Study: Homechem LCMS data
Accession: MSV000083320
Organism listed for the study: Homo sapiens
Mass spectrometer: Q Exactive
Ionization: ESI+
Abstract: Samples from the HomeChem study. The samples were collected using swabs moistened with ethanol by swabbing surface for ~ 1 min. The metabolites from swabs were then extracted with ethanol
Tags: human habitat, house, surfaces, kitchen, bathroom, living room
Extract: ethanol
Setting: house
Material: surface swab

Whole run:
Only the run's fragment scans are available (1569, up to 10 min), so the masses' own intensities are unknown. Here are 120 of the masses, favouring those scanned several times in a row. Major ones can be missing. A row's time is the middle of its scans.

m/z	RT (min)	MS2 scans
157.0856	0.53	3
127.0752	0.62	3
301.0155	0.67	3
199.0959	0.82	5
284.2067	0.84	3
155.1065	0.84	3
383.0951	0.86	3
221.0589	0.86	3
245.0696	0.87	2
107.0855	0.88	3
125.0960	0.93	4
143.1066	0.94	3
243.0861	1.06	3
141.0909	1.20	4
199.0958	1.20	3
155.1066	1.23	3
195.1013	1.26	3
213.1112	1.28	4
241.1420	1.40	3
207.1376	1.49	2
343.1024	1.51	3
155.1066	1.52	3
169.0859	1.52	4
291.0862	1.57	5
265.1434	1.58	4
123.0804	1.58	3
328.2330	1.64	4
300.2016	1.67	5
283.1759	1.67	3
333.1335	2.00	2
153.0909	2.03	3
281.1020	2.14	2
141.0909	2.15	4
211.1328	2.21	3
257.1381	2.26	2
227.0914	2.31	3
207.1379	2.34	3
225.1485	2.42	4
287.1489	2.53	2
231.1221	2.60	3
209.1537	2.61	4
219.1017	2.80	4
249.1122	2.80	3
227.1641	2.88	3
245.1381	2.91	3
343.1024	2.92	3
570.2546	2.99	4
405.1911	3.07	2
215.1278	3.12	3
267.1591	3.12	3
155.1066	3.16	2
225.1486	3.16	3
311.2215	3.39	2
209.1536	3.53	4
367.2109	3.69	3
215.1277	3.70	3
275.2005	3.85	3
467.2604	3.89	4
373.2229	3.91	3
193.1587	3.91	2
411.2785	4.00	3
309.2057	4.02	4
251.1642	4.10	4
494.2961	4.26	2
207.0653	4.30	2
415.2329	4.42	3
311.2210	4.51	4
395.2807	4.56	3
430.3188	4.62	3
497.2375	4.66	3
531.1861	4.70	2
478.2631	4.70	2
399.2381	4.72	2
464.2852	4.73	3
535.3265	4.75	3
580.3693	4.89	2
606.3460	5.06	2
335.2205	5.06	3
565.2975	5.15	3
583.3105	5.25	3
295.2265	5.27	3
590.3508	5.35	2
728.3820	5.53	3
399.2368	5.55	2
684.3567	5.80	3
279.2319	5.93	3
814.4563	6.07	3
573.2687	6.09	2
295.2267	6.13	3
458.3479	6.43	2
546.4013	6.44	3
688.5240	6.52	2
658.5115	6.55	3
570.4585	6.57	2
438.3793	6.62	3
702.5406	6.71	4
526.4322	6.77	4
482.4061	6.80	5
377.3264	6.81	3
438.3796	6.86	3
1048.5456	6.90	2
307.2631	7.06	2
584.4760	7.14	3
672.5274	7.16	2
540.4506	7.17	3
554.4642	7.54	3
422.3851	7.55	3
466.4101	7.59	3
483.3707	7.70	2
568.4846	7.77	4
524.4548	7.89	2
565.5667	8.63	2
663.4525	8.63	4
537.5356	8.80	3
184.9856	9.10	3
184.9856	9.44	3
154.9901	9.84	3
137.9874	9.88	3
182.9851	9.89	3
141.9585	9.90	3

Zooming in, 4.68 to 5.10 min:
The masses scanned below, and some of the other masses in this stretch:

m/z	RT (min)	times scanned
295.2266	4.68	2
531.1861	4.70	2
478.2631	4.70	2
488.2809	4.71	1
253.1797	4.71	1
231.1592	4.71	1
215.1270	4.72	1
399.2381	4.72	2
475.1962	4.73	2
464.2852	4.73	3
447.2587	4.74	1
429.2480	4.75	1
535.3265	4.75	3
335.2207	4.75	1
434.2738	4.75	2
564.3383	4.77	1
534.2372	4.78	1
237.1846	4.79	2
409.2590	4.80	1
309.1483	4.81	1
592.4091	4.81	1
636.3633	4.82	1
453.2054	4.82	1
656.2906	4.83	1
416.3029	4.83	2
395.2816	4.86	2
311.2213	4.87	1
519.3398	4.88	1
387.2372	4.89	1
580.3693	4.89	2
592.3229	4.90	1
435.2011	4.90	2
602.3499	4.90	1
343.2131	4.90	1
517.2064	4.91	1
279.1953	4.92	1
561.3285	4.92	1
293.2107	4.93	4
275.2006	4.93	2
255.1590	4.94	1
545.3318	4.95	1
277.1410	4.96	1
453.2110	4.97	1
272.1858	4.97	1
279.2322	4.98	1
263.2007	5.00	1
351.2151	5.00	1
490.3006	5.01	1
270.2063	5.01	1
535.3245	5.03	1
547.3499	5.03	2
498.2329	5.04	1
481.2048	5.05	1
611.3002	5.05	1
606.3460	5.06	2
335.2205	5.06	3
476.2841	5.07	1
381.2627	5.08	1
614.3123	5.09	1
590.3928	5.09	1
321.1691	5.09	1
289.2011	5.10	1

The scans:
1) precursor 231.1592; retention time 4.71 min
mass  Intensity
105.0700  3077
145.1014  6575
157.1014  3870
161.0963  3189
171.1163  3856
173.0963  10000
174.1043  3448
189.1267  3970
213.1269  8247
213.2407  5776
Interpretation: Composition C12H23O4+; not identified further. This scan alone may not settle the call.

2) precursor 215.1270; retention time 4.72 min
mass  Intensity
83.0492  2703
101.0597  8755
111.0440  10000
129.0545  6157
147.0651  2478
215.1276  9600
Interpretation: C11H19O4+; most likely C11H18O4 as [M+H]+. No structure assigned. Estimated probability 0.87.
Peak formulas, by exact mass: m/z 83.0492 C5H7O+; m/z 101.0597 C5H9O2+; m/z 111.0440 C6H7O2+; m/z 129.0545 C6H9O3+ loss of C5H10O; m/z 147.0651 C6H11O4+ loss of C5H8; m/z 215.1276 precursor
Possible structures for C11H18O4 [M+H]+ (probability): 3,3-dimethyl-1,5-dioxacycloundecane-6,11-dione, CC1(C)COC(=O)CCCCC(=O)OC1 (9%); 1,7-dioxacyclotridecane-8,13-dione, O=C1CCCCC(=O)OCCCCCO1 (9%); other (82%)

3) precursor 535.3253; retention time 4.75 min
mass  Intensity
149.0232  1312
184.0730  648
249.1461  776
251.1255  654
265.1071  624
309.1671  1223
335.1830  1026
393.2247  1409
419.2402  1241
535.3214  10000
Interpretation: No annotation.

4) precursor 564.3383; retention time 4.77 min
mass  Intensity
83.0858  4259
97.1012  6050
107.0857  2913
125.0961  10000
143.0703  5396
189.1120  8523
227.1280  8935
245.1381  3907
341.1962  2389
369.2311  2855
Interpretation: Best ion formula, uncertain: C27H50NO11+.
Peak formulas, by exact mass: m/z 83.0858 C6H11+; m/z 97.1012 C7H13+; m/z 107.0857 C8H11+; m/z 125.0961 C8H13O+; m/z 143.0703 C7H11O3+; m/z 189.1120 C9H17O4+; m/z 227.1280 C12H19O4+; m/z 245.1381 C12H21O5+; m/z 341.1962 C18H29O6+

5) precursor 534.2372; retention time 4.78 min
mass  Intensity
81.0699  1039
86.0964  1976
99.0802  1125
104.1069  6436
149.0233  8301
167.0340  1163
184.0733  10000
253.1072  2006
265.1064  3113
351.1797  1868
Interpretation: Small ions: 104.1069 C5H14NO+, 99.0802 C6H11O+, 86.0964 C5H12N+, 81.0699 C6H9+. Possible markers: 104.1069 (choline). Ranked ion formulas (unconfirmed): C24H42NO8P2+ 0.08.

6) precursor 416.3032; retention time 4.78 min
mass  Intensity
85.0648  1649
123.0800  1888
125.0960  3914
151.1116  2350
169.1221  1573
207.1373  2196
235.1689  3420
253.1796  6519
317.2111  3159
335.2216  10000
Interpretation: Small ions: 169.1221 C10H17O2+, 151.1116 C10H15O+, 125.0960 C8H13O+, 123.0800 C8H11O+, 85.0648 C5H9O+.

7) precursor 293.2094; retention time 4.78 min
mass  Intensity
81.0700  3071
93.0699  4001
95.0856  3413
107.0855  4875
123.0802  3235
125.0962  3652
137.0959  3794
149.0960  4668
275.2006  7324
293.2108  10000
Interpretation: Best ion formula, uncertain: C18H29O3+. Estimated probability 0.80.
Peak formulas, by exact mass: m/z 81.0700 C6H9+; m/z 93.0699 C7H9+; m/z 95.0856 C7H11+; m/z 107.0855 C8H11+; m/z 123.0802 C8H11O+; m/z 125.0962 C8H13O+; m/z 137.0959 C9H13O+; m/z 149.0960 C10H13O+; m/z 275.2006 C18H27O2+ loss of H2O; m/z 293.2108 precursor

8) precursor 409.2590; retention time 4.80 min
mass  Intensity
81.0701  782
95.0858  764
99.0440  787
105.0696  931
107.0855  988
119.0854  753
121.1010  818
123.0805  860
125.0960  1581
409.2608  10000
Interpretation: C23H37O6+; most likely C23H36O6 as [M+H]+. No structure assigned. This scan alone may not settle the call. Estimated probability 0.75.
Peak formulas, by exact mass: m/z 81.0701 C6H9+; m/z 95.0858 C7H11+; m/z 99.0440 C5H7O2+; m/z 105.0696 C8H9+; m/z 107.0855 C8H11+; m/z 119.0854 C9H11+; m/z 121.1010 C9H13+; m/z 123.0805 C8H11O+; m/z 125.0960 C8H13O+; m/z 409.2608 precursor

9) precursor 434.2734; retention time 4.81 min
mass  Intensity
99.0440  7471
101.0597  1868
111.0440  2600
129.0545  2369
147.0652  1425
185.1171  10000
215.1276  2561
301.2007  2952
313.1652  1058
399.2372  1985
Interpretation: C21H40NO8+; most likely C21H36O8 as [M+NH4]+. No structure assigned. This scan alone may not settle the call. Estimated probability 0.71.
Peak formulas, by exact mass: m/z 99.0440 C5H7O2+; m/z 101.0597 C5H9O2+; m/z 111.0440 C6H7O2+; m/z 129.0545 C6H9O3+; m/z 147.0652 C6H11O4+; m/z 185.1171 C10H17O3+; m/z 215.1276 C11H19O4+; m/z 301.2007 C16H29O5+; m/z 399.2372 C21H35O7+ loss of H2O + NH3

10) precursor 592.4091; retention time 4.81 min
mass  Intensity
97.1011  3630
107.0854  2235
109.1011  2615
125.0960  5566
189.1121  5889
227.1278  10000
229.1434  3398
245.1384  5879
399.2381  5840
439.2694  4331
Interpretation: Small ions: 125.0960 C8H13O+, 109.1011 C8H13+, 107.0854 C8H11+, 97.1011 C7H13+.

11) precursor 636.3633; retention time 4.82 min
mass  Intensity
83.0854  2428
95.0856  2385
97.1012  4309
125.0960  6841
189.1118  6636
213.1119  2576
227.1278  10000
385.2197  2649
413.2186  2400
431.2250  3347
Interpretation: Small ions: 125.0960 C8H13O+, 97.1012 C7H13+, 95.0856 C7H11+, 83.0854 C6H11+. Ranked ion formulas (unconfirmed): C34H51N3NaO7+ 0.22.

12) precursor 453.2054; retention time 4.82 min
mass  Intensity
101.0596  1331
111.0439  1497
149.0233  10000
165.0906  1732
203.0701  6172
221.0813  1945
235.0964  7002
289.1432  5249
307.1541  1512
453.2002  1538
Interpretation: Ranked ion formulas (unconfirmed): C30H29O4+ 0.51; C22H33N2O6S+ 0.49. If C30H29O4+: peaks explained: 289.1432 C17H21O4+, 235.0964 C13H15O4+, 221.0813 C12H13O4+, 203.0701 C12H11O3+, 165.0906 C10H13O2+, 149.0233 C8H5O3+, 111.0439 C6H7O2+, 101.0596 C5H9O2+.

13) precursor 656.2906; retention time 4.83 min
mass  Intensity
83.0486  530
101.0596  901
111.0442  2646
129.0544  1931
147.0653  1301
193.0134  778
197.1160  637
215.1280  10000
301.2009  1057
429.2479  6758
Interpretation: Small ions: 147.0653 C6H11O4+, 129.0544 C6H9O3+, 111.0442 C6H7O2+, 101.0596 C5H9O2+, 83.0486 C5H7O+.

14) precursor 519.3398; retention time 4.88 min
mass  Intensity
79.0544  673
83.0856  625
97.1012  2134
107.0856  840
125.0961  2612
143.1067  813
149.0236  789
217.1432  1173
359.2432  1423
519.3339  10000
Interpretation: Small ions: 143.1067 C8H15O2+, 125.0961 C8H13O+, 107.0856 C8H11+, 97.1012 C7H13+, 83.0856 C6H11+, 79.0544 C6H7+.

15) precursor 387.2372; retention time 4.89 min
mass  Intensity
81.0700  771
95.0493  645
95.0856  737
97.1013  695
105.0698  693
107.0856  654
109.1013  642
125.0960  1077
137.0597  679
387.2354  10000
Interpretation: Best ion formula, uncertain: C20H35O7+. This scan alone may not settle the call. Estimated probability 0.63.
Peak formulas, by exact mass: m/z 81.0700 C6H9+; m/z 95.0493 C6H7O+; m/z 95.0856 C7H11+; m/z 97.1013 C7H13+; m/z 105.0698 C8H9+; m/z 107.0856 C8H11+; m/z 109.1013 C8H13+; m/z 125.0960 C8H13O+; m/z 137.0597 C8H9O2+; m/z 387.2354 precursor

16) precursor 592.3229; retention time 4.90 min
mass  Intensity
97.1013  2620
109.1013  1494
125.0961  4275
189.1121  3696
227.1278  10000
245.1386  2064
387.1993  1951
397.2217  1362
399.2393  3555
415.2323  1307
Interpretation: Ranked ion formulas (unconfirmed): C30H46N3O9+ 0.64. If C30H46N3O9+: assigned product ions: 415.2323 C21H35O8+, 397.2217 C21H33O7+, 245.1386 C12H21O5+, 227.1278 C12H19O4+, 189.1121 C9H17O4+, 125.0961 C8H13O+, 109.1013 C8H13+, 97.1013 C7H13+.

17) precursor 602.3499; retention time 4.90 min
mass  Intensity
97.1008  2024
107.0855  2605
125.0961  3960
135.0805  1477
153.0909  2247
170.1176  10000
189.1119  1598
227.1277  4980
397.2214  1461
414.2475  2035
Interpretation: Best ion formula, uncertain: C28H53NNaO11+. Another ion of the same compound would help confirm this. Estimated probability 0.86.
Peak formulas, by exact mass: m/z 97.1008 C7H13+; m/z 107.0855 C8H11+; m/z 125.0961 C8H13O+; m/z 135.0805 C9H11O+; m/z 153.0909 C9H13O2+; m/z 170.1176 C9H16NO2+; m/z 189.1119 C9H17O4+; m/z 227.1277 C12H19O4+

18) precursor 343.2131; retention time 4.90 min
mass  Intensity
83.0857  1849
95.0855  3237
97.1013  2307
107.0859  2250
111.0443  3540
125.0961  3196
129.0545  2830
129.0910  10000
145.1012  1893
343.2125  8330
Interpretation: Ranked ion formulas (unconfirmed): C19H27N4O2+ 0.58. If right, neutral C19H26N4O2, [M+H]+. If C19H27N4O2+: assigned product ions: 145.1012 C11H13+, 129.0910 C7H13O2+, 125.0961 C8H13O+, 111.0443 C6H7O2+, 107.0859 C8H11+, 97.1013 C7H13+, 95.0855 C7H11+, 83.0857 C6H11+.

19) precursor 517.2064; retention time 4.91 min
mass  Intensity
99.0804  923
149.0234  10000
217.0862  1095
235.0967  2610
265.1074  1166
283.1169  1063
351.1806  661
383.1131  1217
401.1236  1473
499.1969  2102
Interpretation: Composition C27H33O10+; not identified further. Estimated probability 0.94.
Peak formulas, by exact mass: m/z 99.0804 C6H11O+; m/z 149.0234 C8H5O3+; m/z 217.0862 C13H13O3+; m/z 235.0967 C13H15O4+; m/z 265.1074 C14H17O5+; m/z 283.1169 C14H19O6+; m/z 351.1806 C19H27O6+; m/z 383.1131 C21H19O7+; m/z 401.1236 C21H21O8+; m/z 499.1969 C27H31O9+ loss of H2O

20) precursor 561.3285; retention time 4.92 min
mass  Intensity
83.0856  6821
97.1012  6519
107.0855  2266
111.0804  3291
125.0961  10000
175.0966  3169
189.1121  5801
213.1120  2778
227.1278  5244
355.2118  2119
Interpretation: Best ion formula, uncertain: C28H49O11+.
Peak formulas, by exact mass: m/z 83.0856 C6H11+; m/z 97.1012 C7H13+; m/z 107.0855 C8H11+; m/z 111.0804 C7H11O+; m/z 125.0961 C8H13O+; m/z 175.0966 C8H15O4+; m/z 189.1121 C9H17O4+; m/z 213.1120 C11H17O4+; m/z 227.1278 C12H19O4+; m/z 355.2118 C19H31O6+

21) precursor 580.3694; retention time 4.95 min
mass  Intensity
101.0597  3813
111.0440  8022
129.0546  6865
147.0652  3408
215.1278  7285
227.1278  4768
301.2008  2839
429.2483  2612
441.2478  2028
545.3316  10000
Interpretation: C28H54NO11+; most likely C28H50O11 as [M+NH4]+. No structure assigned. Estimated probability 0.99.
Peak formulas, by exact mass: m/z 101.0597 C5H9O2+; m/z 111.0440 C6H7O2+; m/z 129.0546 C6H9O3+; m/z 147.0652 C6H11O4+; m/z 215.1278 C11H19O4+; m/z 227.1278 C12H19O4+; m/z 301.2008 C16H29O5+; m/z 545.3316 C28H49O10+ loss of H2O + NH3

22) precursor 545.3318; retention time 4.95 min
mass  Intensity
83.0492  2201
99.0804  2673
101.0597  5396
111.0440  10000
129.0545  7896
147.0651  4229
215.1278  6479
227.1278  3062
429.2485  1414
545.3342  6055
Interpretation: Comes out with scan 21, and the two masses fit one molecule, C28H50O11, as [M+NH4]+ there and [M+H-H2O]+ here. That would make the ion C28H49O10+.
Peak formulas, by exact mass: m/z 83.0492 C5H7O+; m/z 99.0804 C6H11O+; m/z 101.0597 C5H9O2+; m/z 111.0440 C6H7O2+; m/z 129.0545 C6H9O3+; m/z 147.0651 C6H11O4+; m/z 215.1278 C11H19O4+; m/z 227.1278 C12H19O4+; m/z 429.2485 C22H37O8+; m/z 545.3342 precursor

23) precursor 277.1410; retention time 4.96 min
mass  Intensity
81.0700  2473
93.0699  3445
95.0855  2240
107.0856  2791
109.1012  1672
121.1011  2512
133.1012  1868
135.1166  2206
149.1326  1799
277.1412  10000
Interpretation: C14H22NaO4+; most likely C14H22O4 as [M+Na]+. No structure assigned. Estimated probability 0.86.
Peak formulas, by exact mass: m/z 81.0700 C6H9+; m/z 93.0699 C7H9+; m/z 95.0855 C7H11+; m/z 107.0856 C8H11+; m/z 109.1012 C8H13+; m/z 121.1011 C9H13+; m/z 133.1012 C10H13+; m/z 135.1166 C10H15+; m/z 149.1326 C11H17+; m/z 277.1412 precursor

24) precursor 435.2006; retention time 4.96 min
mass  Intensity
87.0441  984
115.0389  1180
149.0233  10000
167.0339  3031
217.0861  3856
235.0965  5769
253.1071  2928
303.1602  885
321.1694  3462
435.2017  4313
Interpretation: Best ion formula, uncertain: C23H31O8+. Estimated probability 0.79.
Peak formulas, by exact mass: m/z 87.0441 C4H7O2+; m/z 115.0389 C5H7O3+; m/z 149.0233 C8H5O3+; m/z 167.0339 C8H7O4+; m/z 217.0861 C13H13O3+; m/z 235.0965 C13H15O4+; m/z 253.1071 C13H17O5+; m/z 321.1694 C18H25O5+; m/z 435.2017 precursor

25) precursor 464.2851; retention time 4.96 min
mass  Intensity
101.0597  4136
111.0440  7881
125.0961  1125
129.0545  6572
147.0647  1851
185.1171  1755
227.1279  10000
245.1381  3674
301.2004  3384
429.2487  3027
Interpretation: C22H42NO9+; most likely C22H38O9 as [M+NH4]+. No structure assigned. This scan alone may not settle the call. Estimated probability 0.91.
Peak formulas, by exact mass: m/z 101.0597 C5H9O2+; m/z 111.0440 C6H7O2+; m/z 125.0961 C8H13O+; m/z 129.0545 C6H9O3+; m/z 147.0647 C6H11O4+; m/z 185.1171 C10H17O3+; m/z 227.1279 C12H19O4+; m/z 245.1381 C12H21O5+; m/z 301.2004 C16H29O5+; m/z 429.2487 C22H37O8+ loss of H2O + NH3

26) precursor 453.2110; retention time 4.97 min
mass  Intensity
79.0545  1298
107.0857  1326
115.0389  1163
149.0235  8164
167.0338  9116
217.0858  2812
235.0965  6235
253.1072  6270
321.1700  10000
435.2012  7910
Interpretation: Best ion formula, uncertain: C23H33O9+. Another ion of the same compound would help confirm this. Estimated probability 0.63.
Peak formulas, by exact mass: m/z 79.0545 C6H7+; m/z 107.0857 C8H11+; m/z 115.0389 C5H7O3+; m/z 149.0235 C8H5O3+; m/z 167.0338 C8H7O4+; m/z 217.0858 C13H13O3+; m/z 235.0965 C13H15O4+; m/z 253.1072 C13H17O5+; m/z 321.1700 C18H25O5+; m/z 435.2012 C23H31O8+ loss of H2O

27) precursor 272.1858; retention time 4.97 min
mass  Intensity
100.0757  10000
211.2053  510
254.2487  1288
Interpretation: Comes out with scan 23, and the two masses fit one molecule, C14H22O4, as [M+Na]+ there and [M+NH4]+ here. So this ion is probably C14H26NO4+.
Peak formulas, by exact mass: m/z 100.0757 C5H10NO+

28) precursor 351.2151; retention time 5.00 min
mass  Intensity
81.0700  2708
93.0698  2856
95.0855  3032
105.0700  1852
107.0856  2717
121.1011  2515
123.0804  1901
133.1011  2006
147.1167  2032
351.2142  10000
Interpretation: Best ion formula, uncertain: C18H32NaO5+. Estimated probability 0.58.
Peak formulas, by exact mass: m/z 81.0700 C6H9+; m/z 93.0698 C7H9+; m/z 95.0855 C7H11+; m/z 105.0700 C8H9+; m/z 107.0856 C8H11+; m/z 121.1011 C9H13+; m/z 123.0804 C8H11O+; m/z 133.1011 C10H13+; m/z 147.1167 C11H15+; m/z 351.2142 precursor

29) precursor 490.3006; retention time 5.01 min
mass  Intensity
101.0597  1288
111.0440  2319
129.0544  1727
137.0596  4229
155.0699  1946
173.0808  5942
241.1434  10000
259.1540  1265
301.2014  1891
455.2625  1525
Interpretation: Best ion formula, uncertain: C24H44NO9+. Estimated probability 0.51.
Peak formulas, by exact mass: m/z 101.0597 C5H9O2+; m/z 111.0440 C6H7O2+; m/z 129.0544 C6H9O3+; m/z 137.0596 C8H9O2+; m/z 155.0699 C8H11O3+; m/z 173.0808 C8H13O4+; m/z 241.1434 C13H21O4+; m/z 259.1540 C13H23O5+; m/z 301.2014 C16H29O5+; m/z 455.2625 C24H39O8+ loss of H2O + NH3

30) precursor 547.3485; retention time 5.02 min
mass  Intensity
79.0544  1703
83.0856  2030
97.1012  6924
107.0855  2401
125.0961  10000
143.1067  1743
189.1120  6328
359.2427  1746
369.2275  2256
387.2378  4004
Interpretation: C28H51O10+; most likely C28H50O10 as [M+H]+. No structure assigned. Estimated probability 0.84.
Peak formulas, by exact mass: m/z 79.0544 C6H7+; m/z 83.0856 C6H11+; m/z 97.1012 C7H13+; m/z 107.0855 C8H11+; m/z 125.0961 C8H13O+; m/z 143.1067 C8H15O2+; m/z 189.1120 C9H17O4+; m/z 359.2427 C19H35O6+; m/z 369.2275 C20H33O6+; m/z 387.2378 C20H35O7+

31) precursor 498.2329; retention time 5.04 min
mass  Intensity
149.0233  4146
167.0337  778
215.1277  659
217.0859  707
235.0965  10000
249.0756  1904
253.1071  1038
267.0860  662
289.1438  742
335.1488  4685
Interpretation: C24H36NO10+; most likely C24H32O10 as [M+NH4]+. No structure assigned. Estimated probability 0.95.
Peak formulas, by exact mass: m/z 149.0233 C8H5O3+; m/z 167.0337 C8H7O4+; m/z 215.1277 C11H19O4+; m/z 217.0859 C13H13O3+; m/z 235.0965 C13H15O4+; m/z 249.0756 C13H13O5+; m/z 253.1071 C13H17O5+; m/z 267.0860 C13H15O6+; m/z 289.1438 C17H21O4+; m/z 335.1488 C18H23O6+

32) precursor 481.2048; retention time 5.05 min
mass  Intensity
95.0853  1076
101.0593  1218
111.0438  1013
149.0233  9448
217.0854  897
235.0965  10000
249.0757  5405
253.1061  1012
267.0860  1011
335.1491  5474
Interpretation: Elutes with scan 31, and the two masses fit one molecule, C24H32O10, as [M+NH4]+ there and [M+H]+ here. So this ion is probably C24H33O10+.
Peak formulas, by exact mass: m/z 95.0853 C7H11+; m/z 101.0593 C5H9O2+; m/z 111.0438 C6H7O2+; m/z 149.0233 C8H5O3+; m/z 217.0854 C13H13O3+; m/z 235.0965 C13H15O4+; m/z 249.0757 C13H13O5+; m/z 253.1061 C13H17O5+; m/z 267.0860 C13H15O6+; m/z 335.1491 C18H23O6+

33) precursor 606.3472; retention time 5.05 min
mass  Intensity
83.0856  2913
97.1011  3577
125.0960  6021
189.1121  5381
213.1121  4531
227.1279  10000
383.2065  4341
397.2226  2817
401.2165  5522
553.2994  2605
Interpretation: Best ion formula, uncertain: C29H52NO12+.
Peak formulas, by exact mass: m/z 83.0856 C6H11+; m/z 97.1011 C7H13+; m/z 125.0960 C8H13O+; m/z 189.1121 C9H17O4+; m/z 213.1121 C11H17O4+; m/z 227.1279 C12H19O4+; m/z 383.2065 C20H31O7+; m/z 397.2226 C21H33O7+; m/z 401.2165 C20H33O8+; m/z 553.2994 C29H45O10+ loss of 2 H2O + NH3

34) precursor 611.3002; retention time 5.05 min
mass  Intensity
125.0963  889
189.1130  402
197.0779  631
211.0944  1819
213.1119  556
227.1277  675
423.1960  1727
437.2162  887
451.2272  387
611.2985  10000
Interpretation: Small ions: 125.0963 C8H13O+.

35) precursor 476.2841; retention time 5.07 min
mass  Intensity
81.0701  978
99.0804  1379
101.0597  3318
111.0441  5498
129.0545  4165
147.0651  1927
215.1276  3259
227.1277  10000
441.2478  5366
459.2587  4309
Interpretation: Neutral losses: NH3 to 459.2587, H2O + NH3 to 441.2478. Small ions: 147.0651 C6H11O4+, 129.0545 C6H9O3+, 111.0441 C6H7O2+, 101.0597 C5H9O2+, 99.0804 C6H11O+, 81.0701 C6H9+. Ranked ion formulas (unconfirmed): C23H42NO9+ 0.49.

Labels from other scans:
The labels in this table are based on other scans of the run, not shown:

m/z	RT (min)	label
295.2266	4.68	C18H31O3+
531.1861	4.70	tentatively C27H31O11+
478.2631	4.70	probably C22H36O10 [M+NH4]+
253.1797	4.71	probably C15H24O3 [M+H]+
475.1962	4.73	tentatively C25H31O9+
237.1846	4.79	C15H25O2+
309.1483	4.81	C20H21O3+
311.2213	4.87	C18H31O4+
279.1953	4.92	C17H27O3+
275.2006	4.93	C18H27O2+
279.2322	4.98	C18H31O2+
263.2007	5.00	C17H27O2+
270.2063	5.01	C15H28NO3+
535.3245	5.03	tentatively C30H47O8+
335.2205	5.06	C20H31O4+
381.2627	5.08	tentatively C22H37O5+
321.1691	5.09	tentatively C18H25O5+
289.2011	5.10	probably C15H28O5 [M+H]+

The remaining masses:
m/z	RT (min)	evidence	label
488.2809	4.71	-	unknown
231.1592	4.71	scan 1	probably C12H23O4+
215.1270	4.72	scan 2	probably C11H18O4 [M+H]+
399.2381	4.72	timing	probably [M+H-H2O]+ of the molecule that gives 434.2738 (C21H36O8)
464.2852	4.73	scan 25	probably C22H38O9 [M+NH4]+
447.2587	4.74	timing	probably [M+H]+ of the molecule that gives 464.2852 (C22H38O9)
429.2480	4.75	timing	probably [2M+H]+ of the molecule that gives 215.1270 (C11H18O4)
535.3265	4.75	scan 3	unknown
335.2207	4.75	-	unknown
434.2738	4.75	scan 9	probably C21H36O8 [M+NH4]+
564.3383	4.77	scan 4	tentatively C27H50NO11+
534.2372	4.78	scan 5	unknown
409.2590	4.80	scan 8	probably C23H36O6 [M+H]+
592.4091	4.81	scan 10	unknown
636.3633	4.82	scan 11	unknown
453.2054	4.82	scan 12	unknown
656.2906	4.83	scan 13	unknown
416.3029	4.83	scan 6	unknown
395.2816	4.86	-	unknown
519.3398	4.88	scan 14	unknown
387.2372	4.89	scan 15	tentatively C20H35O7+
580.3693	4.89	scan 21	probably C28H50O11 [M+NH4]+
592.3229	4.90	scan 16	unknown
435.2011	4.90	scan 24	tentatively C23H31O8+
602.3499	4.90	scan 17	tentatively C28H53NNaO11+
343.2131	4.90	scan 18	unknown
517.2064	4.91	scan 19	C27H33O10+
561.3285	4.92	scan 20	tentatively C28H49O11+
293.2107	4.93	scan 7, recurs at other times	tentatively C18H29O3+ (perhaps background, or a peak's tail)
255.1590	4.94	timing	probably [M+H]+ of the molecule that gives 277.1410 (C14H22O4)
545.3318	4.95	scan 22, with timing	probably [M+H-H2O]+ of the molecule that gives 580.3693 (C28H50O11)
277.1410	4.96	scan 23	probably C14H22O4 [M+Na]+
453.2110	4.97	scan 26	tentatively C23H33O9+
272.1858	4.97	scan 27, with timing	probably [M+NH4]+ of the molecule that gives 277.1410 (C14H22O4)
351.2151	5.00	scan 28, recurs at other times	tentatively C18H32NaO5+ (perhaps background, or a peak's tail)
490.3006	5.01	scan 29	tentatively C24H44NO9+
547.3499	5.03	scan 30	probably C28H50O10 [M+H]+
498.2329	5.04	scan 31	probably C24H32O10 [M+NH4]+
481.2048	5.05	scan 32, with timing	probably [M+H]+ of the molecule that gives 498.2329 (C24H32O10)
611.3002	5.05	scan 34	unknown
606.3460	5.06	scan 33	tentatively C29H52NO12+
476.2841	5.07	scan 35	unknown
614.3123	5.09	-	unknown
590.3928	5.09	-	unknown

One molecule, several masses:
- At 4.72 min, 2 masses probably come from one molecule, C11H18O4: 215.1270 [M+H]+ and 429.2480 [2M+H]+.
- At 4.73 min, 2 masses probably come from one molecule, C22H38O9: 464.2852 [M+NH4]+ and 447.2587 [M+H]+.
- At 4.75 min, 2 masses probably come from one molecule, C21H36O8: 434.2738 [M+NH4]+ and 399.2381 [M+H-H2O]+.
- At 4.89 min, 2 masses probably come from one molecule, C28H50O11: 580.3693 [M+NH4]+ and 545.3318 [M+H-H2O]+.
- At 4.96 min, 3 masses probably come from one molecule, C14H22O4: 277.1410 [M+Na]+, 255.1590 [M+H]+ and 272.1858 [M+NH4]+.
- At 5.04 min, 2 masses probably come from one molecule, C24H32O10: 498.2329 [M+NH4]+ and 481.2048 [M+H]+.